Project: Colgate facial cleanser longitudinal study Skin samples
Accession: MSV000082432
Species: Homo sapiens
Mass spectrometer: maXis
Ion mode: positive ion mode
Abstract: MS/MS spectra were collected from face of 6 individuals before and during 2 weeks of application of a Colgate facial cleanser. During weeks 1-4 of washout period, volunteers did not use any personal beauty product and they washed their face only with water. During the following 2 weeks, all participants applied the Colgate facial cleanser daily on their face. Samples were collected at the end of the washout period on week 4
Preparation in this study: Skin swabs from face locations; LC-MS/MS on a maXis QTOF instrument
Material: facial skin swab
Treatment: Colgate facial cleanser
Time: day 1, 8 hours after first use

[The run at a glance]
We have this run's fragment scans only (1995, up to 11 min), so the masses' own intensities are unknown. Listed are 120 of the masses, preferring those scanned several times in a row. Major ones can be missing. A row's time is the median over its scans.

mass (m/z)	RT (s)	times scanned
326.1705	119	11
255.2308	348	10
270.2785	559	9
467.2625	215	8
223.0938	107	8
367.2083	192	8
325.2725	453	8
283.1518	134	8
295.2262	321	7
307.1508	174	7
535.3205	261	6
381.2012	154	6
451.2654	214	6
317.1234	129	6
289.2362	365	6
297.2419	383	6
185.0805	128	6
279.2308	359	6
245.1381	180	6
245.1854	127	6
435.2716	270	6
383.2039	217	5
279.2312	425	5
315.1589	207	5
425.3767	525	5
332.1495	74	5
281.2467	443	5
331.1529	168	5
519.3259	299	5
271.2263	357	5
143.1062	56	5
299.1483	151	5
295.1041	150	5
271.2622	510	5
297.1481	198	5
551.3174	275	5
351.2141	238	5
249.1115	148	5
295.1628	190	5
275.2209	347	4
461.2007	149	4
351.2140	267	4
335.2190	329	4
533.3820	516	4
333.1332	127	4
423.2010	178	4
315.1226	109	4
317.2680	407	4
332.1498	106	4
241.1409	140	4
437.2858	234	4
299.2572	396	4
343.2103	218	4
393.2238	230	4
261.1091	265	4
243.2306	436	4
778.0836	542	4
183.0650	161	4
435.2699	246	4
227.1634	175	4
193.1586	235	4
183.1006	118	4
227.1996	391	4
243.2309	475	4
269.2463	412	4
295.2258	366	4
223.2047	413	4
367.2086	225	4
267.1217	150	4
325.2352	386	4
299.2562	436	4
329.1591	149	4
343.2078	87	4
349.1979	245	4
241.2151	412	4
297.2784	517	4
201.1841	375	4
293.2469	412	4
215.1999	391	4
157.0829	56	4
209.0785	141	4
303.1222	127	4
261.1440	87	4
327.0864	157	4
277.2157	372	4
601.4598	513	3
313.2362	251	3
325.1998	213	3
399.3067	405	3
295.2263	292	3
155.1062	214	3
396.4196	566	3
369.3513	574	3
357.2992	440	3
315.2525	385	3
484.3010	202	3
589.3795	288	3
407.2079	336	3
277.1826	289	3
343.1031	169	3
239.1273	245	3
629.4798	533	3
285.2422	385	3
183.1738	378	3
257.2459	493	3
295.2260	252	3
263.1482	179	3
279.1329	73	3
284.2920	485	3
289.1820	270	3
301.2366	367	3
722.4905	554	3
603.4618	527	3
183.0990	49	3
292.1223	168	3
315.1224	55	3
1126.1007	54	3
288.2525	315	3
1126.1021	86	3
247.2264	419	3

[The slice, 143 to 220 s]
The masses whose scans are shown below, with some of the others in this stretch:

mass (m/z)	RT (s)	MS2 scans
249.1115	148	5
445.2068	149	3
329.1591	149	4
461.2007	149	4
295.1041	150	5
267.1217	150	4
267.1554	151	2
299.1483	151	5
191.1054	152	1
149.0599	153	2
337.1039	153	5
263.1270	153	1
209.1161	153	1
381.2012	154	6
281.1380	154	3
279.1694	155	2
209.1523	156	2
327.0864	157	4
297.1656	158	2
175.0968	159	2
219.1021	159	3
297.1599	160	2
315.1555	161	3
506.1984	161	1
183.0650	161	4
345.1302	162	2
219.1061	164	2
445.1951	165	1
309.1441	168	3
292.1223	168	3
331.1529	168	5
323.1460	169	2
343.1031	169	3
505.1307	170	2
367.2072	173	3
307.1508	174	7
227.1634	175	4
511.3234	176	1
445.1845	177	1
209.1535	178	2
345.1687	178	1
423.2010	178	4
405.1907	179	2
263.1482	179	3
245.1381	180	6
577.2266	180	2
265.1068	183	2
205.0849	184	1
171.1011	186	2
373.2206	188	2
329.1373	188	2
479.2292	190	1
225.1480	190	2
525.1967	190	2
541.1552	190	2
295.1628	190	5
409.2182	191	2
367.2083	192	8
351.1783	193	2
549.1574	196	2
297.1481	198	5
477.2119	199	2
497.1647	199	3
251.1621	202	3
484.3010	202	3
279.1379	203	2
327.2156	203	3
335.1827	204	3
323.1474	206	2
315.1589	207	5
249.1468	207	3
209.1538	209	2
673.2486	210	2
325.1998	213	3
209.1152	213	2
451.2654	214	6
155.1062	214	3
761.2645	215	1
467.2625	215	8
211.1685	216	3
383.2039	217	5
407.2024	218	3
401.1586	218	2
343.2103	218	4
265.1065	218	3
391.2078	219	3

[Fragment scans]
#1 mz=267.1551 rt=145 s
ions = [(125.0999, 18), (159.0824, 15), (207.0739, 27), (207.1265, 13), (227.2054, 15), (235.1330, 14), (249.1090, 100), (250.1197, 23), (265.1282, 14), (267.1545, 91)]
Best ion formula, uncertain: C13H24NaO4+. A better scan would help confirm this. Much of the strong signal is not assigned to this ion.

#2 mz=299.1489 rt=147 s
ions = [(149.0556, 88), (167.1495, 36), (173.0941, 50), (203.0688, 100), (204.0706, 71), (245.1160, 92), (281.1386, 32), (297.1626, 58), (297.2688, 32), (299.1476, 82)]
Best ion formula, uncertain: C15H23O6+. A better scan would help confirm this. Much of the strong signal is not assigned to this ion.

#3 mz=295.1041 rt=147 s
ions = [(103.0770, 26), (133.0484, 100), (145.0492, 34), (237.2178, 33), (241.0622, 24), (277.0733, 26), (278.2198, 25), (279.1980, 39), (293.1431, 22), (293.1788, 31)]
Best ion formula, uncertain: C11H19O9+. A better scan would help confirm this. Much of the strong signal is not assigned to this ion.

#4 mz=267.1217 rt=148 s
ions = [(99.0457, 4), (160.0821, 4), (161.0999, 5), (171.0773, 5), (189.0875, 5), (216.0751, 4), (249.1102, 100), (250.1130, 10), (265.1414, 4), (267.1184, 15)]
Likely formula C14H18O5 ([M+H]+, ion C14H19O5+). A better scan would help confirm this.
Peak assignments: m/z 249.1102 C14H17O4+ (H2O lost)

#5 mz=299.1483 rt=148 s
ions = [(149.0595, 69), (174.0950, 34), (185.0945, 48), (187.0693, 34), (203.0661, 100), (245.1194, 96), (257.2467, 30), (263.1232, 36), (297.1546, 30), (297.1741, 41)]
Best ion formula, uncertain: C15H23O6+. A better scan would help confirm this. Much of the strong signal is not assigned to this ion.

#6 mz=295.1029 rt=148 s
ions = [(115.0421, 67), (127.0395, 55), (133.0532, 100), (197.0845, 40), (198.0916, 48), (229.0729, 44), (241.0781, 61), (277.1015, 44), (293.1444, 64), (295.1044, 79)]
Best ion formula, uncertain: C11H19O9+. A better scan would help confirm this. Much of the strong signal is not assigned to this ion.

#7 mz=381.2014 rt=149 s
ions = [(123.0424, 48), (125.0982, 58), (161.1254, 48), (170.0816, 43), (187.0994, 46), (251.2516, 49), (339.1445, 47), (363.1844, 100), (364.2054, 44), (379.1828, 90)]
No annotation.

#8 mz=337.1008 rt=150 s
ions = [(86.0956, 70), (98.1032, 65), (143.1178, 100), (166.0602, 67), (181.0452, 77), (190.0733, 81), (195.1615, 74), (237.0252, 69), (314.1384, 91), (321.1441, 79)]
By mass alone: 86.0956 C5H12N+. Often a marker: 86.0956 (leucine or isoleucine immonium); isomers are possible.

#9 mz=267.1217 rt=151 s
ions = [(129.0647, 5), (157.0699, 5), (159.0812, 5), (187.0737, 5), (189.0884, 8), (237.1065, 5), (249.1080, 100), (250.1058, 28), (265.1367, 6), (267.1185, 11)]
Composition C14H19O5+; not identified further. A better scan would help confirm this.

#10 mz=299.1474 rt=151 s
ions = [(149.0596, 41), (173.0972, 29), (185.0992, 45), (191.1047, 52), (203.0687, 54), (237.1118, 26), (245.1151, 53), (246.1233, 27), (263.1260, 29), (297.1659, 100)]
Losses from the precursor: 2 H2O to 263.1260, 3 H2O to 245.1151.

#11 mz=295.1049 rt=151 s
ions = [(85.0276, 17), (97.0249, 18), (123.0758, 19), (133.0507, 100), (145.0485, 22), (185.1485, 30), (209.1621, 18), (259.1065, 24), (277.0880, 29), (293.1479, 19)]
Losses from the precursor: C6H10O5 to 133.0507.

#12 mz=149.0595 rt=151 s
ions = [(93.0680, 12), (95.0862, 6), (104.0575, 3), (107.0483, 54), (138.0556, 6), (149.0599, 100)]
Composition C9H9O2+; not identified further. May be an in-source fragment.
Peak assignments: m/z 107.0483 C7H7O+ (C2H2O lost); m/z 149.0599 precursor

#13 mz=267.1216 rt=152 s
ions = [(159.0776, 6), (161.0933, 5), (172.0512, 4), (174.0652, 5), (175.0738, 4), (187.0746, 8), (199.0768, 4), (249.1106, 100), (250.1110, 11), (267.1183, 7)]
Likely formula C14H18O5 ([M+H]+, ion C14H19O5+). A better scan would help confirm this.
Peak assignments: m/z 175.0738 C11H11O2+ (C3H8O3 lost); m/z 187.0746 C12H11O2+; m/z 249.1106 C14H17O4+ (H2O lost)

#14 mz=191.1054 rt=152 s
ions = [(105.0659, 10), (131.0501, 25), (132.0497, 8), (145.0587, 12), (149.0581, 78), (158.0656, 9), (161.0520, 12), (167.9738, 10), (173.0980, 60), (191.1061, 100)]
Composition C12H15O2+; not identified further. A better scan would help confirm this.

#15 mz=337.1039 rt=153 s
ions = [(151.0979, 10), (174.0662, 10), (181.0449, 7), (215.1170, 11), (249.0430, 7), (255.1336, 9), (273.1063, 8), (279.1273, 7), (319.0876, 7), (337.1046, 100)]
Best ion formula, uncertain: C15H22KO6+. This ion alone may not settle the call.

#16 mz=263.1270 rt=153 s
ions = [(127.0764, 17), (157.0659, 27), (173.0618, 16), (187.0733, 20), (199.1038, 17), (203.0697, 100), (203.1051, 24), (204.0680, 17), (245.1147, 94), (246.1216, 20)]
Likely formula C15H18O4 ([M+H]+, ion C15H19O4+).

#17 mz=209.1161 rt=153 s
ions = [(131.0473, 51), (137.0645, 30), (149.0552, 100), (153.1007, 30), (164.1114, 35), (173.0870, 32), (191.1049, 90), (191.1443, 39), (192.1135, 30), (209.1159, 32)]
Best ion formula, uncertain: C12H17O3+. May be an in-source fragment. Much of the strong signal is not assigned to this ion.

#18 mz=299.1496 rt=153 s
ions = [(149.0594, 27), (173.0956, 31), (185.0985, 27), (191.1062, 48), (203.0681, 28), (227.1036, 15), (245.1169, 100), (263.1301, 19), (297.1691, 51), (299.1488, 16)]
Best ion formula, uncertain: C15H23O6+. A better scan would help confirm this.

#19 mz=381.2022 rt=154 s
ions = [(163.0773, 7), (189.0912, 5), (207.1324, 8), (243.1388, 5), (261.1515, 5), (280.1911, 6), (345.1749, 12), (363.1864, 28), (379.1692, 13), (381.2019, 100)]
No annotation.

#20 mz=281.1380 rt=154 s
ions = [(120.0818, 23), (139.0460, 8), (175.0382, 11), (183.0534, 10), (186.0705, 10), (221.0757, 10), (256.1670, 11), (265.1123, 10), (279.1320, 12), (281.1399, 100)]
By mass alone: 120.0818 C8H10N+. Often a marker: 120.0818 (phenylalanine immonium); isomers are possible.

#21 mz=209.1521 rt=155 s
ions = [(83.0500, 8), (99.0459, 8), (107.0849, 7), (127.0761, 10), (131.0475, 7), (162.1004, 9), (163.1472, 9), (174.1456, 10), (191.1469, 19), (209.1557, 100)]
Losses from the precursor: CH2O2 to 163.1472.

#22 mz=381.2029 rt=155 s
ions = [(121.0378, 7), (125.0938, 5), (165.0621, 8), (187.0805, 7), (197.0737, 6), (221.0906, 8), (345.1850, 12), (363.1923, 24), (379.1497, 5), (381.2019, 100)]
Losses from the precursor: H2O to 363.1923.

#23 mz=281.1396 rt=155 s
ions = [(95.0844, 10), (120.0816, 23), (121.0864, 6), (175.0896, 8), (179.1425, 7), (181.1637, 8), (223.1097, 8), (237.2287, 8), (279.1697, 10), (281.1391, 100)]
By mass alone: 120.0816 C8H10N+. Often a marker: 120.0816 (phenylalanine immonium); isomers are possible.

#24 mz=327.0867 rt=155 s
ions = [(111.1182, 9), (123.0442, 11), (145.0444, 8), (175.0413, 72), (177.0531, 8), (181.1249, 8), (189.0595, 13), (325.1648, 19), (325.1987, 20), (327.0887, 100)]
Best ion formula, uncertain: C18H15O6+.

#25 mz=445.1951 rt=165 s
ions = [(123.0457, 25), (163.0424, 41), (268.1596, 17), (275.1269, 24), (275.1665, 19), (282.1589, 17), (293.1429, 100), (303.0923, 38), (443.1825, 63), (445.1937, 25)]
No annotation.

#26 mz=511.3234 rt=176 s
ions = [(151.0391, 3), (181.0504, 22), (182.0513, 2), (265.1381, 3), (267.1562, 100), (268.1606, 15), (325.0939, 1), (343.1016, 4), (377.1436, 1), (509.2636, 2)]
Composition C26H48NaO8+; not identified further.
Peak assignments: m/z 181.0504 C9H9O4+; m/z 267.1562 C13H24NaO4+

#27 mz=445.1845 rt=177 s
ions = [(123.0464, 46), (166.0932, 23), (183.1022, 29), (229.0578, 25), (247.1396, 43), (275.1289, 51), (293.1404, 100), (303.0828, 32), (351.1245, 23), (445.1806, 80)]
Best ion formula, uncertain: C22H30NaO8+. A better scan would help confirm this.

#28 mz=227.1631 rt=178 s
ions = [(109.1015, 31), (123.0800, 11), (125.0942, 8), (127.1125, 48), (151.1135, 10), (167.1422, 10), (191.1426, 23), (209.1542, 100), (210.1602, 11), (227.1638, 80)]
Composition C13H23O3+; not identified further.
Peak assignments: m/z 109.1015 C8H13+; m/z 123.0800 C8H11O+; m/z 127.1125 C8H15O+; m/z 167.1422 C11H19O+ (C2H4O2 lost); m/z 191.1426 C13H19O+ (2 H2O lost); m/z 209.1542 C13H21O2+ (H2O lost); m/z 227.1638 precursor

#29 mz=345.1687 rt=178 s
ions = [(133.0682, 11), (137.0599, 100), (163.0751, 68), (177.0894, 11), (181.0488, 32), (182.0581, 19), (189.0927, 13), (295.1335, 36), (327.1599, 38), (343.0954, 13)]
Composition C20H25O5+; not identified further.
Peak assignments: m/z 137.0599 C8H9O2+; m/z 163.0751 C10H11O2+; m/z 177.0894 C11H13O2+; m/z 181.0488 C9H9O4+; m/z 295.1335 C19H19O3+; m/z 327.1599 C20H23O4+ (H2O lost)
Chance of each structure: Secoisolariciresinol, COc1cc(CC(CO)C(CO)Cc2ccc(O)c(OC)c2)ccc1O as [M+H-H2O]+ (7%); 3,4-Divanillyltetrahydrofuran, COc1cc(CC2COCC2Cc2ccc(O)c(OC)c2)ccc1O as [M+H]+ (5%); not listed (88%)

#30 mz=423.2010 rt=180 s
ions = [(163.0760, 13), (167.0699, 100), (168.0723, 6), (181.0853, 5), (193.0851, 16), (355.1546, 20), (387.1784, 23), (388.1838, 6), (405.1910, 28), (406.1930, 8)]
[M+H]+ of C22H30O8; best candidate, uncertain: 5,5'-Dimethoxysecoisolariciresinol, COc1cc(CC(CO)C(CO)Cc2cc(OC)c(O)c(OC)c2)cc(OC)c1O.
Peak assignments: m/z 163.0760 C10H11O2+; m/z 167.0699 C9H11O3+; m/z 181.0853 C10H13O3+; m/z 193.0851 C11H13O3+; m/z 355.1546 C21H23O5+; m/z 387.1784 C22H27O6+ (2 H2O lost); m/z 405.1910 C22H29O7+ (H2O lost)
Chance of each structure for C22H30O8 [M+H]+: 5,5'-Dimethoxysecoisolariciresinol, COc1cc(CC(CO)C(CO)Cc2cc(OC)c(O)c(OC)c2)cc(OC)c1O (58%); not listed (42%)

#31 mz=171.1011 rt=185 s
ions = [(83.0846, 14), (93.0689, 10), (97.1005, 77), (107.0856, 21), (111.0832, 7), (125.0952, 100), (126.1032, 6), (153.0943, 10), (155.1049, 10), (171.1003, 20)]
Composition C9H15O3+; not identified further.
Peak assignments: m/z 83.0846 C6H11+ (C3H4O3 lost); m/z 93.0689 C7H9+ (C2H6O3 lost); m/z 97.1005 C7H13+ (C2H2O3 lost); m/z 107.0856 C8H11+ (CH2O2 + H2O lost); m/z 125.0952 C8H13O+ (CH2O2 lost); m/z 171.1003 precursor

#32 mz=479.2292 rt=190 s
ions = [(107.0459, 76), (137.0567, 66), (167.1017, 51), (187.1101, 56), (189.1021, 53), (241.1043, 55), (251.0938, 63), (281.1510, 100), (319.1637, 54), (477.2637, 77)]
Best ion formula, uncertain: C25H35O9+. The call may need more than this one scan. Much of the strong signal is not assigned to this ion.

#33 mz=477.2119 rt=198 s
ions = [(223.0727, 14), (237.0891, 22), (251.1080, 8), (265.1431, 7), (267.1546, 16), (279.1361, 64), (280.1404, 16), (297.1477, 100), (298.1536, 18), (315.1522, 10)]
Likely formula C25H32O9 ([M+H]+, ion C25H33O9+).
Peak assignments: m/z 237.0891 C16H13O2+; m/z 251.1080 C17H15O2+; m/z 265.1431 C15H21O4+; m/z 279.1361 C19H19O2+; m/z 297.1477 C19H21O3+

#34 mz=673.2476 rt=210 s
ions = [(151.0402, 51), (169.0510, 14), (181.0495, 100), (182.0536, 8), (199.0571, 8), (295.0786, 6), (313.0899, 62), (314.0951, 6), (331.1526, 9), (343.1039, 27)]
Composition C34H41O14+; not identified further. Likely class: Tannins.
Peak assignments: m/z 181.0495 C9H9O4+; m/z 295.0786 C14H15O7+; m/z 313.0899 C14H17O8+; m/z 331.1526 C19H23O5+; m/z 343.1039 C15H19O9+

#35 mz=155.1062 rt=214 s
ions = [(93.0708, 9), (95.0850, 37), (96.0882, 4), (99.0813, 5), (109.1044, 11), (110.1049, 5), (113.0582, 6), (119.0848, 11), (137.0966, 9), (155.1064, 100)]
Likely formula C9H14O2 ([M+H]+, ion C9H15O2+). Likely class: Lactones.
Peak assignments: m/z 93.0708 C7H9+ (C2H6O2 lost); m/z 95.0850 C7H11+ (C2H4O2 lost); m/z 99.0813 C6H11O+ (C3H4O lost); m/z 113.0582 C6H9O2+ (C3H6 lost); m/z 119.0848 C9H11+ (2 H2O lost); m/z 137.0966 C9H13O+ (H2O lost); m/z 155.1064 precursor

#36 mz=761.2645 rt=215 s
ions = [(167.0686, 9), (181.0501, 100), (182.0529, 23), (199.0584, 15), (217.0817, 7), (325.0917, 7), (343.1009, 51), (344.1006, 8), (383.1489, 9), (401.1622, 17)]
Composition C37H45O17+; not identified further.
Peak assignments: m/z 167.0686 C9H11O3+; m/z 181.0501 C9H9O4+; m/z 199.0584 C9H11O5+; m/z 325.0917 C15H17O8+; m/z 343.1009 C15H19O9+; m/z 383.1489 C22H23O6+; m/z 401.1622 C15H29O12+

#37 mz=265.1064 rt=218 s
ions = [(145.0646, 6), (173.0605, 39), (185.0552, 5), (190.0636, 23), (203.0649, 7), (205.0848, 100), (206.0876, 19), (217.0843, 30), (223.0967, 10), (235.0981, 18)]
Composition C14H17O5+; not identified further.
Peak assignments: m/z 145.0646 C10H9O+; m/z 173.0605 C11H9O2+ (C3H8O3 lost); m/z 205.0848 C12H13O3+ (C2H4O2 lost); m/z 217.0843 C13H13O3+ (CH4O2 lost); m/z 223.0967 C12H15O4+ (C2H2O lost)

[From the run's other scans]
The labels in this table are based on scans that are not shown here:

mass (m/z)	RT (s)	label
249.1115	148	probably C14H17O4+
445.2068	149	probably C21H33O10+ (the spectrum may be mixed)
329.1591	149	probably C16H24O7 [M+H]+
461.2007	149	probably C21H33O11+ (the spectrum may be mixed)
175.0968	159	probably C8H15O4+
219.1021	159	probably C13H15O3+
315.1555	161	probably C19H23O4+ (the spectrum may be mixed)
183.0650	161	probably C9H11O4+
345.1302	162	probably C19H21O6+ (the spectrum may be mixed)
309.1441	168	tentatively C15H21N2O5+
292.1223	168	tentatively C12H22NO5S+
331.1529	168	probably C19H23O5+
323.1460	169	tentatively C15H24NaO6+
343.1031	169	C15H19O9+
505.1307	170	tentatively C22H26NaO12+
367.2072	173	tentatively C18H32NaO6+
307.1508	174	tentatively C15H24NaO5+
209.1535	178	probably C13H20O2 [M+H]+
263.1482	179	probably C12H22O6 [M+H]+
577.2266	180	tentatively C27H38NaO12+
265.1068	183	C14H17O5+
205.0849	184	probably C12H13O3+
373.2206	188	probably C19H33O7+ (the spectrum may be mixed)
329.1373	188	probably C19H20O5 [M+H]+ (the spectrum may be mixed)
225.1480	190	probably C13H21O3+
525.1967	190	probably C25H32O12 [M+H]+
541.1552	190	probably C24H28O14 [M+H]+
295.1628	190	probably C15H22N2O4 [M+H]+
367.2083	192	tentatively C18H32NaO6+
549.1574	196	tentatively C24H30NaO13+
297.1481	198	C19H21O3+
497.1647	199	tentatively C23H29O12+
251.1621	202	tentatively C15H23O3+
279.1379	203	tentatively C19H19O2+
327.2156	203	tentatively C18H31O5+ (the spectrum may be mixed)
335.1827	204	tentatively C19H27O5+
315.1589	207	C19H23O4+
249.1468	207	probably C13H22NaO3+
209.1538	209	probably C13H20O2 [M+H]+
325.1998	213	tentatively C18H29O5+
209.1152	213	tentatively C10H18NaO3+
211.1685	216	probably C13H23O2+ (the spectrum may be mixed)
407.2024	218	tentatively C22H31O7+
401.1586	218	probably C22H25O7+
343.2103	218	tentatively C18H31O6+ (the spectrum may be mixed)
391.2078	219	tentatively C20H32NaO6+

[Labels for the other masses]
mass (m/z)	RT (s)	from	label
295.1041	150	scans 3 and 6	tentatively C11H19O9+ (the spectrum may be mixed)
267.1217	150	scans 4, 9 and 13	probably C14H18O5 [M+H]+
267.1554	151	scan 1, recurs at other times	tentatively C13H24NaO4+ (the spectrum may be mixed) (perhaps background, or a peak's tail)
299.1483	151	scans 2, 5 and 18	tentatively C15H23O6+ (the spectrum may be mixed)
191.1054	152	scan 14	probably C12H15O2+
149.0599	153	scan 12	C9H9O2+
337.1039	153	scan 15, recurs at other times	tentatively C15H22KO6+ (perhaps background, or a peak's tail)
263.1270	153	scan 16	probably C15H18O4 [M+H]+
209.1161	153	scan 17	tentatively C12H17O3+ (the spectrum may be mixed)
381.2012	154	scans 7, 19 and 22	not assigned
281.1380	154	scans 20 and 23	not assigned
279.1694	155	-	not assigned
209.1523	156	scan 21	not assigned
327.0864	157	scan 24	tentatively C18H15O6+
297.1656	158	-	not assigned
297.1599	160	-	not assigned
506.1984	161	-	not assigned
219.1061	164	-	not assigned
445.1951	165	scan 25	not assigned
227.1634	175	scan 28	C13H23O3+
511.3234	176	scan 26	C26H48NaO8+
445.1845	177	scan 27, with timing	probably [M+Na]+ of the molecule that gives 423.2010 (tentatively 5,5'-Dimethoxysecoisolariciresinol)
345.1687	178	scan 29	C20H25O5+
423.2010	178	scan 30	tentatively 5,5'-Dimethoxysecoisolariciresinol, C22H30O8 [M+H]+
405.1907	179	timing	probably [M+H-H2O]+ of the molecule that gives 423.2010 (tentatively 5,5'-Dimethoxysecoisolariciresinol)
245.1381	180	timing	probably [M+H-H2O]+ of the molecule that gives 263.1482 (C12H22O6)
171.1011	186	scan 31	C9H15O3+
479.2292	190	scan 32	tentatively C25H35O9+ (the spectrum may be mixed)
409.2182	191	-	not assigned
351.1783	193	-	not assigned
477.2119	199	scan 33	probably C25H32O9 [M+H]+
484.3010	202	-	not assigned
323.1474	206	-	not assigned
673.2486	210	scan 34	C34H41O14+
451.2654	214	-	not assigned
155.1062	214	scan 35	probably C9H14O2 [M+H]+
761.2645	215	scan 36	C37H45O17+
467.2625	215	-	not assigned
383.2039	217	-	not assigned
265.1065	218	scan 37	C14H17O5+

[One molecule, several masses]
- At 178 s, 3 masses probably come from one molecule, tentatively 5,5'-Dimethoxysecoisolariciresinol (C22H30O8): 423.2010 [M+H]+, 445.1845 [M+Na]+ and 405.1907 [M+H-H2O]+.
- At 179 s, 2 masses probably come from one molecule, C12H22O6: 263.1482 [M+H]+ and 245.1381 [M+H-H2O]+.